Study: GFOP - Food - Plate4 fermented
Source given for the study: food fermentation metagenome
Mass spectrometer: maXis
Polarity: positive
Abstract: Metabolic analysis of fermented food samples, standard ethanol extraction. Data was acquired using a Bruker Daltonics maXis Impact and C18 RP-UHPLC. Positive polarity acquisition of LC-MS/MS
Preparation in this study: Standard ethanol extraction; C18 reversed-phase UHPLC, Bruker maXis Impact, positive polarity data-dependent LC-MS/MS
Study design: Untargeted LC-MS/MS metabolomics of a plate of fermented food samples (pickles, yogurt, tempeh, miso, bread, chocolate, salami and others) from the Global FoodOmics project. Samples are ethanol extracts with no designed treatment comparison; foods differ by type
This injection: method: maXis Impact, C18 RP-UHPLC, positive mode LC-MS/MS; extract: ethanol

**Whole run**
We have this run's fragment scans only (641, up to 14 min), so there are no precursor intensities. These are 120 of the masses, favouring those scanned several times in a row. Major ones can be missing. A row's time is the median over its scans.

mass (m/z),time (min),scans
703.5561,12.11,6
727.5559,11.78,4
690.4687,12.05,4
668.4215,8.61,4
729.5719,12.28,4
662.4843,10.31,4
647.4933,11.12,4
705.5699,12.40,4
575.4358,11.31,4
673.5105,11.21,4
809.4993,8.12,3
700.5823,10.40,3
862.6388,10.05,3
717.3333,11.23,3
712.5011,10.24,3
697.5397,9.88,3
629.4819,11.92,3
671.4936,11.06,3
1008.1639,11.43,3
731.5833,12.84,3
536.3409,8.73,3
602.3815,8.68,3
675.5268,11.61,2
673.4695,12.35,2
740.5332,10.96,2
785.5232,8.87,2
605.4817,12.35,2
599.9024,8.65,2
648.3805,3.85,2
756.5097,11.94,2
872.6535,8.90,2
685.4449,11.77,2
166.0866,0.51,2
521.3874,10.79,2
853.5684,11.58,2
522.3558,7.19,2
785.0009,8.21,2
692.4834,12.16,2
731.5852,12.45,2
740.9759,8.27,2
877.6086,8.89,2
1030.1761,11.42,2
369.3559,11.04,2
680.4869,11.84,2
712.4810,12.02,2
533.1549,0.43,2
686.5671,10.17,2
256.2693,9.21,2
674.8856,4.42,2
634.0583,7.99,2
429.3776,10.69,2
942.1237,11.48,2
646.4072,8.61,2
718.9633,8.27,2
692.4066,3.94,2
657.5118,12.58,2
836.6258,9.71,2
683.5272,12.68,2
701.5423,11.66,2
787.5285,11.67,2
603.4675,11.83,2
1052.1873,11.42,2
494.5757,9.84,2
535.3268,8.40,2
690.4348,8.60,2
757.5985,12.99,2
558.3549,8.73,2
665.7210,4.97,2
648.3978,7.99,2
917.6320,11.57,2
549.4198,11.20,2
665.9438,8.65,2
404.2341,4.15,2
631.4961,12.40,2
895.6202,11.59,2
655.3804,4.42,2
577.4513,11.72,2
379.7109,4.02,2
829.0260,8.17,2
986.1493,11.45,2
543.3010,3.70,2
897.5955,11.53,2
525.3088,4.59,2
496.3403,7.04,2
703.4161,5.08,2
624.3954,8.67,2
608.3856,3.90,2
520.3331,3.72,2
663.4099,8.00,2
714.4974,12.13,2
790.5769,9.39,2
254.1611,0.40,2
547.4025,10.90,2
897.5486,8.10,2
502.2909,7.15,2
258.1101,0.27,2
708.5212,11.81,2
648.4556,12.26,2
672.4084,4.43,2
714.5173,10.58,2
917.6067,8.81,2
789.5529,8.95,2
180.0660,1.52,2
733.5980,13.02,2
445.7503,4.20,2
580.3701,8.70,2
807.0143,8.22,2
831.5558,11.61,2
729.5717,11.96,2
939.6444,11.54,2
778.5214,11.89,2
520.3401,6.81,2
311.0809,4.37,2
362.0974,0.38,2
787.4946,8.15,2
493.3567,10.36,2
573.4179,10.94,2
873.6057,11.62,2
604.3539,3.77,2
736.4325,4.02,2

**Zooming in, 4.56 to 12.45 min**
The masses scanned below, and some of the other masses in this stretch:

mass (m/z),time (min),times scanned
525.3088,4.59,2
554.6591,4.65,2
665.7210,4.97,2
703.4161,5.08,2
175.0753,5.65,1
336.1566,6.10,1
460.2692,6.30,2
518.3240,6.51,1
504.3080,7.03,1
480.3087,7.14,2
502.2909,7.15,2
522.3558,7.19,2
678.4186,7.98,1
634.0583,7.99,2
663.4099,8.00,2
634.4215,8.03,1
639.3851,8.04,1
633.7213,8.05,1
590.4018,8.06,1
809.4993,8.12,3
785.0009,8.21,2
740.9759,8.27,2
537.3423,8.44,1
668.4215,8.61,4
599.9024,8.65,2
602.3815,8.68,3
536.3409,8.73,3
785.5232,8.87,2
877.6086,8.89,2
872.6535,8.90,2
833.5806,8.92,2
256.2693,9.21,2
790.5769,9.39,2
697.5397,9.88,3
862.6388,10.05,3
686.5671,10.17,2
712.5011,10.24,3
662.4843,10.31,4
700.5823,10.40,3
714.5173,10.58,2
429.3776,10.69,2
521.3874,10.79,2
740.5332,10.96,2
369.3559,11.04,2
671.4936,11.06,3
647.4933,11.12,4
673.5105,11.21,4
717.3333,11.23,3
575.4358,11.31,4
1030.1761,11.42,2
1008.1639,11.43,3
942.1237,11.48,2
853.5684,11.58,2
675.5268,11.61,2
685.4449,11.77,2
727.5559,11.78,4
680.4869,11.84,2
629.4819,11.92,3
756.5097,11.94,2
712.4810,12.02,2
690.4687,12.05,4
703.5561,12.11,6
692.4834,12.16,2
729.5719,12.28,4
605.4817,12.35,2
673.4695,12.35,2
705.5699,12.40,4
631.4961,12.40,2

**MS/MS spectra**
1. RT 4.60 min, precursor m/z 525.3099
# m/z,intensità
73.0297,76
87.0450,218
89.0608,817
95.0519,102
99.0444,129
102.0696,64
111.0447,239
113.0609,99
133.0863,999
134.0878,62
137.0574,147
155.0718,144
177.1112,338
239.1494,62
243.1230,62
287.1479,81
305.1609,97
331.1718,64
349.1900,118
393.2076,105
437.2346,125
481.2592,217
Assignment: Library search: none. No formula scored well. By mass alone: 111.0447 C6H7O2+, 99.0444 C5H7O2+.

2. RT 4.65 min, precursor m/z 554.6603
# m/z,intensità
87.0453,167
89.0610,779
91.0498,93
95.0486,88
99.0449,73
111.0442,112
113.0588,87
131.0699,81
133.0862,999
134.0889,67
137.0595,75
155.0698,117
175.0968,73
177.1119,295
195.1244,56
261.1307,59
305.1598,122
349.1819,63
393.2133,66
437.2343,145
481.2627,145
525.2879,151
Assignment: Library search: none. No formula scored well. By mass alone: 111.0442 C6H7O2+.

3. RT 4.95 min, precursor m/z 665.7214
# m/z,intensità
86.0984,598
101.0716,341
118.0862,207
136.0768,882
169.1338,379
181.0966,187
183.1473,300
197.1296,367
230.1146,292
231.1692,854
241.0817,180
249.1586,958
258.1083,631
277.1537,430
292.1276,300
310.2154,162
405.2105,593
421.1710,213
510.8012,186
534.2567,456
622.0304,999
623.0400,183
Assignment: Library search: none. No formula scored well. By mass alone: 169.1338 C9H17N2O+, 118.0862 C5H12NO2+, 101.0716 C4H9N2O+.

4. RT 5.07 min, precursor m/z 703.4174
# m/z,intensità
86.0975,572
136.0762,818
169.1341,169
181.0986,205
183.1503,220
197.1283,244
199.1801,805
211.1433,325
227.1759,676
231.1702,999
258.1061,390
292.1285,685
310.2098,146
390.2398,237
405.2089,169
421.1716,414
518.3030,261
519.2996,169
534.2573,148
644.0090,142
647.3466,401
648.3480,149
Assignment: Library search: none. No formula scored well. By mass alone: 169.1341 C9H17N2O+, 136.0762 C8H10NO+. Commonly read as 136.0762 (tyrosine immonium), though other structures fit.

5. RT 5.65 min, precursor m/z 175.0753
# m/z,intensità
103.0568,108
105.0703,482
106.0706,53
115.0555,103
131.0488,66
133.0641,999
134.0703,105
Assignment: Ion formula probably C11H11O2+. May be an in-source fragment.

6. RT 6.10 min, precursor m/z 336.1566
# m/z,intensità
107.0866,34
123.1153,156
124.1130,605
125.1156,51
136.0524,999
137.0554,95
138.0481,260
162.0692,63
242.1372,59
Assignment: Ion formula probably C15H27ClNO5+.
Fragment ions: 124.1130 C8H14N+; 136.0524 C5H11ClNO+; 162.0692 C7H13ClNO+ (C8H14O4 lost)
Ranked candidates for C15H26ClNO5 [M+H]+: CC1(C)CC(OC(=O)CCC(=O)O)CC(C)(C)N1OCCCl (in silico), p=15%; not listed, p=85%

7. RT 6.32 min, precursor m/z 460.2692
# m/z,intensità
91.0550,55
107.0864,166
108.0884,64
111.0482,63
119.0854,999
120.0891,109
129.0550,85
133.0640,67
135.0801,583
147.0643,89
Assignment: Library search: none. No formula scored well. By mass alone: 129.0550 C6H9O3+, 119.0854 C9H11+, 91.0550 C7H7+.

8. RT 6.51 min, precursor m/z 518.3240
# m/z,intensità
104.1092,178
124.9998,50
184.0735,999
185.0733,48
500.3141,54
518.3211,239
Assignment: Ion C26H49NO7P+, likely [M+H]+ of C26H48NO7P; structure open. Likely class: Glycerophospholipids.
Fragment ions: 124.9998 C2H6O4P+; 184.0735 C5H15NO4P+; 500.3141 C26H47NO6P+ (H2O lost); 518.3211 precursor

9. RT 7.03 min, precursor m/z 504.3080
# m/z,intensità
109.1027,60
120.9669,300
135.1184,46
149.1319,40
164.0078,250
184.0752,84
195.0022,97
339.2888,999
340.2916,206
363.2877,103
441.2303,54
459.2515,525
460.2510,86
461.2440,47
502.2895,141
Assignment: Composition C25H47NO7P+; not identified further. A better scan would help confirm this.

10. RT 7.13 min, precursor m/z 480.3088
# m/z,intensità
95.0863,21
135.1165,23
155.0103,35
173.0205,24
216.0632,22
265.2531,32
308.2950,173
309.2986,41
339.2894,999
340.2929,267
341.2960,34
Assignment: Lipid: LPE 18:1 (C23H46NO7P, [M+H]+). Double-bond position and branching are not determined.
Fragment ions: 308.2950 C20H38NO+ (C3H9O6P lost); 339.2894 C21H39O3+ (C2H8NO4P lost)

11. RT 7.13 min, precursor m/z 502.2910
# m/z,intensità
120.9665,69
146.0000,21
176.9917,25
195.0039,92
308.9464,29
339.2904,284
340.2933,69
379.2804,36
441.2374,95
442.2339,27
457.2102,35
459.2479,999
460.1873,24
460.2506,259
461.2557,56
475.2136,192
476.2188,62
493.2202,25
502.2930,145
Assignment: Comes out with scan 10, and the two masses fit one molecule, C23H46NO7P, as [M+H]+ there and [M+Na]+ here. The ion is then C23H46NNaO7P+.

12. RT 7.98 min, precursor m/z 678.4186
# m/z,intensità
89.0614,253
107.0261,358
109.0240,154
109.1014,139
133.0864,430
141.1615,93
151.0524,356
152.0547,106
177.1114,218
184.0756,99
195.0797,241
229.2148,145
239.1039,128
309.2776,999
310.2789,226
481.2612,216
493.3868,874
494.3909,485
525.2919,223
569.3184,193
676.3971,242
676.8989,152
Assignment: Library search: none. No formula scored well. By mass alone: 109.1014 C8H13+.

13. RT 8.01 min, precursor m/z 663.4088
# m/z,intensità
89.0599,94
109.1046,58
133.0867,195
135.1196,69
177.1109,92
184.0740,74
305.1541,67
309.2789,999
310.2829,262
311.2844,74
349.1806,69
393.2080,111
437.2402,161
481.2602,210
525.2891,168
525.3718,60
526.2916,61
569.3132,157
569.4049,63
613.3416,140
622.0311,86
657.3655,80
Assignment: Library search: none. No formula scored well. By mass alone: 89.0599 C4H9O2+.

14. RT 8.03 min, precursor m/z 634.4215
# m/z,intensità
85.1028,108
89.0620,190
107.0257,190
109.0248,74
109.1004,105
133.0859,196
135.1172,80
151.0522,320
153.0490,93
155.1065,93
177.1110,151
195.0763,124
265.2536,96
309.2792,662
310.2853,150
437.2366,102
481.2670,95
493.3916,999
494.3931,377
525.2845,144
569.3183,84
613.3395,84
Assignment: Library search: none. No formula scored well. By mass alone: 135.1172 C10H15+.

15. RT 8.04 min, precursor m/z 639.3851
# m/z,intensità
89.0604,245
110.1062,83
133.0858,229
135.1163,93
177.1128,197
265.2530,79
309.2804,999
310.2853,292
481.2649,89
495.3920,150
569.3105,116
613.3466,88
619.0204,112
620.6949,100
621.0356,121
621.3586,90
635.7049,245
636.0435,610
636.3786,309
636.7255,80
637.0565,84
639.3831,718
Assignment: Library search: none. No formula scored well. By mass alone: 89.0604 C4H9O2+. Commonly read as 89.0604 (polyethylene glycol unit), though other structures fit.

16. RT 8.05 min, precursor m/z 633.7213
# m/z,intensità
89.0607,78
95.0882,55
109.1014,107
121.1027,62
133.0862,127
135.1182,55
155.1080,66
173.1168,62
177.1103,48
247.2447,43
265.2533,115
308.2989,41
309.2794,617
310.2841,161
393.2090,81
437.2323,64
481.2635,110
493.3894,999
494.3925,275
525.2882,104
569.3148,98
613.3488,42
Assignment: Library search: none. No formula scored well. By mass alone: 109.1014 C8H13+.

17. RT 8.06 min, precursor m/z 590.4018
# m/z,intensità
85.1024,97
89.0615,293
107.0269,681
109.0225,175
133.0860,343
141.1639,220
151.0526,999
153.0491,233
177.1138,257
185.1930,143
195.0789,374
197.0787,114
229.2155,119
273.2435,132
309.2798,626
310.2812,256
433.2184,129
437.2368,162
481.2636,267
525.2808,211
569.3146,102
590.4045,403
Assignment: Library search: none. No formula scored well. By mass alone: 141.1639 C10H21+.

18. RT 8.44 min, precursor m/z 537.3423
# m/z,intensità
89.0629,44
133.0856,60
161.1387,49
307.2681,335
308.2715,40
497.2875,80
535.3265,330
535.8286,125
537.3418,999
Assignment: Ion formula probably C30H49O8+.

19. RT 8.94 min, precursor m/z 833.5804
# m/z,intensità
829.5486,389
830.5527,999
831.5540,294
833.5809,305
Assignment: Ion formula probably C47H82N2O8P+. Another ion of the same compound would help confirm this.

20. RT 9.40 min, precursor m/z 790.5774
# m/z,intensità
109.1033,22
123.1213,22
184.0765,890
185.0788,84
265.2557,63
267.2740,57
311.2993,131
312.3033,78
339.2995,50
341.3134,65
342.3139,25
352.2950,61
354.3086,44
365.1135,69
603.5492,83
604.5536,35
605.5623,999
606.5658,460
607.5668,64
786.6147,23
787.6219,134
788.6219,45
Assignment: Ion formula probably C46H81NO7P+. The call may need more than this one scan.

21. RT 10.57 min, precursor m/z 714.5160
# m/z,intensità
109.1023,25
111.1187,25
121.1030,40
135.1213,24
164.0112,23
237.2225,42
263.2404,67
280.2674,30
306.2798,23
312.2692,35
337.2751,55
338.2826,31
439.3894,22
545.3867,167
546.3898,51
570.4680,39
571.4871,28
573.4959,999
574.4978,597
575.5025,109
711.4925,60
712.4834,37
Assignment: Ion formula probably C39H72NO10+. The call may need more than this one scan.

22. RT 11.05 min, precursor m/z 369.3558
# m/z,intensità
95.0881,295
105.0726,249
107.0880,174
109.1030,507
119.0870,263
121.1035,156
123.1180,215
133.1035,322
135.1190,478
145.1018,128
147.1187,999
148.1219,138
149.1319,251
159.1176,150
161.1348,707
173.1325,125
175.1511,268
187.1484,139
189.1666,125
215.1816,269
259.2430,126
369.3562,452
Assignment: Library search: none. No formula scored well. By mass alone: 159.1176 C12H15+, 145.1018 C11H13+.

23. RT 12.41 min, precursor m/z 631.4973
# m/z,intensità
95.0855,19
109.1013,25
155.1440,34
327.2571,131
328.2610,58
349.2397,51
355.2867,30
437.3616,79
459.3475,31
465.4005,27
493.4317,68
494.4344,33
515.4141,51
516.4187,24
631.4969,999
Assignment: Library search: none. No formula scored well. By mass alone: 109.1013 C8H13+, 95.0855 C7H11+.

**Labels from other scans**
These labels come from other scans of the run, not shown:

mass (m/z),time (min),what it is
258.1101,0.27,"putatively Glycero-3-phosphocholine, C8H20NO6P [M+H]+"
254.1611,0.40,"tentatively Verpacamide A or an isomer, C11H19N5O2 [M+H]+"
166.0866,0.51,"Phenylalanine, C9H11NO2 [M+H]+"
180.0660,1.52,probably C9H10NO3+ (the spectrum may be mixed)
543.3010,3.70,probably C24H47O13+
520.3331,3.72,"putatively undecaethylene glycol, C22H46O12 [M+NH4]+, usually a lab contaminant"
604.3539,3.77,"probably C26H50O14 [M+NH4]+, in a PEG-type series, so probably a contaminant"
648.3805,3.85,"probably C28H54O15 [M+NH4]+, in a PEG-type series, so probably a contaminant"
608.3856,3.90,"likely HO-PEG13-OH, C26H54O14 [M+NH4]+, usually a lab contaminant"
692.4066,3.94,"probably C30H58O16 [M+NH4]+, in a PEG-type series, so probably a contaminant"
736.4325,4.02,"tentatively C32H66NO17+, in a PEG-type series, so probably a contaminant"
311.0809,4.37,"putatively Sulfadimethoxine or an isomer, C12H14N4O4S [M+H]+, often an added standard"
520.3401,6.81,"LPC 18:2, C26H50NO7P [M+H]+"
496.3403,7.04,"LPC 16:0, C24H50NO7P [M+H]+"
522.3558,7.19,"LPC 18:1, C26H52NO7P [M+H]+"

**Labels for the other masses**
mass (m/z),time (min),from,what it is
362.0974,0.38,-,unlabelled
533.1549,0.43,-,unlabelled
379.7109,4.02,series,"probably a PEG-type polymer or detergent, in a series 44.026 Da apart in neutral mass"
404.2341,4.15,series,"probably a PEG-type polymer or detergent, in a series 44.026 Da apart in neutral mass"
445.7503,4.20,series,"probably a PEG-type polymer or detergent, in a series 44.026 Da apart in neutral mass"
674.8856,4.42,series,"probably a PEG-type polymer or detergent, in a series 44.026 Da apart in neutral mass"
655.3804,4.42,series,"probably a PEG-type polymer or detergent, in a series 44.026 Da apart in neutral mass"
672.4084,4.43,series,"probably a PEG-type polymer or detergent, in a series 44.026 Da apart in neutral mass"
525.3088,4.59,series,"probably a PEG-type polymer or detergent, in a series 44.026 Da apart in neutral mass"
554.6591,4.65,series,"probably a PEG-type polymer or detergent, in a series 44.026 Da apart in neutral mass"
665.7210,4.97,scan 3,unlabelled
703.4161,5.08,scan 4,unlabelled
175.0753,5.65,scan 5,tentatively C11H11O2+
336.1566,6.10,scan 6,tentatively C15H27ClNO5+
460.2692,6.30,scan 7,unlabelled
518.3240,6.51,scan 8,probably C26H48NO7P [M+H]+
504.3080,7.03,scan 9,probably C25H47NO7P+
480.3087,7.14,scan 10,"LPE 18:1, C23H46NO7P [M+H]+"
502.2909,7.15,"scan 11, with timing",probably [M+Na]+ of the molecule that gives 480.3087 (LPE 18:1)
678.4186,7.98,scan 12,unlabelled
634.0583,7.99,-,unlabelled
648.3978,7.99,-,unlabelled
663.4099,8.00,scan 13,unlabelled
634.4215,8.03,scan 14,unlabelled
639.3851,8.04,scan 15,unlabelled
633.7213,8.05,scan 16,unlabelled
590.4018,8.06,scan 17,unlabelled
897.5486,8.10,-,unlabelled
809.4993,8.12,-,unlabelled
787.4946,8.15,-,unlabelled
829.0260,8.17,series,"probably a PEG-type polymer or detergent, in a series 44.026 Da apart in neutral mass"
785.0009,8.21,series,"probably a PEG-type polymer or detergent, in a series 44.026 Da apart in neutral mass"
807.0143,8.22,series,"probably a PEG-type polymer or detergent, in a series 44.026 Da apart in neutral mass"
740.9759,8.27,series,"probably a PEG-type polymer or detergent, in a series 44.026 Da apart in neutral mass"
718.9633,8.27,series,"probably a PEG-type polymer or detergent, in a series 44.026 Da apart in neutral mass"
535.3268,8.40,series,"probably a PEG-type polymer or detergent, in a series 44.026 Da apart in neutral mass"
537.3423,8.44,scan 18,tentatively C30H49O8+
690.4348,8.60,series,"probably a PEG-type polymer or detergent, in a series 44.026 Da apart in neutral mass"
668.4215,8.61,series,"probably a PEG-type polymer or detergent, in a series 44.026 Da apart in neutral mass"
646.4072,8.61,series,"probably a PEG-type polymer or detergent, in a series 44.026 Da apart in neutral mass"
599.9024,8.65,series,"probably a PEG-type polymer or detergent, in a series 44.026 Da apart in neutral mass"
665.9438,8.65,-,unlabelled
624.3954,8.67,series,"probably a PEG-type polymer or detergent, in a series 44.026 Da apart in neutral mass"
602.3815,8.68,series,"probably a PEG-type polymer or detergent, in a series 44.026 Da apart in neutral mass"
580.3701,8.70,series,"probably a PEG-type polymer or detergent, in a series 44.026 Da apart in neutral mass"
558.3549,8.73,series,"probably a PEG-type polymer or detergent, in a series 44.026 Da apart in neutral mass"
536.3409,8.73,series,"probably a PEG-type polymer or detergent, in a series 44.026 Da apart in neutral mass"
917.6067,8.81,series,"probably a PEG-type polymer or detergent, in a series 44.026 Da apart in neutral mass"
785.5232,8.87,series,"probably a PEG-type polymer or detergent, in a series 44.026 Da apart in neutral mass"
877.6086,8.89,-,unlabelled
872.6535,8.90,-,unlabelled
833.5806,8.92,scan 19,tentatively C47H82N2O8P+
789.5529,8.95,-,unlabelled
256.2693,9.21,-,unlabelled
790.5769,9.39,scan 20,tentatively C46H81NO7P+
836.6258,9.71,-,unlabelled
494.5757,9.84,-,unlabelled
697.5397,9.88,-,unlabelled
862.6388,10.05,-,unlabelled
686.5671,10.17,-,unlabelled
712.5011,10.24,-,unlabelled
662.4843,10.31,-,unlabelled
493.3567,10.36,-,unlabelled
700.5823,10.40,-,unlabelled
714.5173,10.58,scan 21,tentatively C39H72NO10+
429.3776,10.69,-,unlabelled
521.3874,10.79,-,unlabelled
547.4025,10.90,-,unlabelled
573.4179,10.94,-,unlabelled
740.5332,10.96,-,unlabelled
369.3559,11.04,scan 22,unlabelled
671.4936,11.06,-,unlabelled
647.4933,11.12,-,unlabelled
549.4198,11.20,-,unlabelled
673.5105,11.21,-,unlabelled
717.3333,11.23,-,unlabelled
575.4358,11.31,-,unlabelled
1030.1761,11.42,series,"probably a PEG-type polymer or detergent, in a series 44.026 Da apart in neutral mass"
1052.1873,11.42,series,"probably a PEG-type polymer or detergent, in a series 44.026 Da apart in neutral mass"
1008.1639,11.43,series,"probably a PEG-type polymer or detergent, in a series 44.026 Da apart in neutral mass"
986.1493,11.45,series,"probably a PEG-type polymer or detergent, in a series 44.026 Da apart in neutral mass"
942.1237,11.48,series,"probably a PEG-type polymer or detergent, in a series 44.026 Da apart in neutral mass"
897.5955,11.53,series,"probably a PEG-type polymer or detergent, in a series 44.026 Da apart in neutral mass"
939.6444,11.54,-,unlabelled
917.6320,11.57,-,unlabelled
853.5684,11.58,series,"probably a PEG-type polymer or detergent, in a series 44.026 Da apart in neutral mass"
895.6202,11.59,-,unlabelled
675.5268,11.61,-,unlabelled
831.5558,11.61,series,"probably a PEG-type polymer or detergent, in a series 44.026 Da apart in neutral mass"
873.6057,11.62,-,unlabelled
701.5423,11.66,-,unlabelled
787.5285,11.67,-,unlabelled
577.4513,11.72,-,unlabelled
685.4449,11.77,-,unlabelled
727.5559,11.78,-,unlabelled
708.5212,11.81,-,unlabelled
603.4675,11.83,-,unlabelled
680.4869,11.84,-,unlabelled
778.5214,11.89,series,"probably a PEG-type polymer or detergent, in a series 44.026 Da apart in neutral mass"
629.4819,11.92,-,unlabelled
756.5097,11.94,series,"probably a PEG-type polymer or detergent, in a series 44.026 Da apart in neutral mass"
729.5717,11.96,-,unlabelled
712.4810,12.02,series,"probably a PEG-type polymer or detergent, in a series 44.026 Da apart in neutral mass"
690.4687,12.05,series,"probably a PEG-type polymer or detergent, in a series 44.026 Da apart in neutral mass"
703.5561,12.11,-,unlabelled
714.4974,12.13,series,"probably a PEG-type polymer or detergent, in a series 44.026 Da apart in neutral mass"
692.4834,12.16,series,"probably a PEG-type polymer or detergent, in a series 44.026 Da apart in neutral mass"
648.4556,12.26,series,"probably a PEG-type polymer or detergent, in a series 44.026 Da apart in neutral mass"
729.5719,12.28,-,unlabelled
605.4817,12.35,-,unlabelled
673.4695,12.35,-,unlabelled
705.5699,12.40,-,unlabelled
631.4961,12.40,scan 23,unlabelled
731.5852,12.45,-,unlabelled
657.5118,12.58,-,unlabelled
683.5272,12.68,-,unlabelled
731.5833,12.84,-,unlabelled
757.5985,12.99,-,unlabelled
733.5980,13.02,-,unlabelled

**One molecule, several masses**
- At 7.14 min, 2 masses probably come from one molecule, LPE 18:1 (C23H46NO7P): 480.3087 [M+H]+ and 502.2909 [M+Na]+.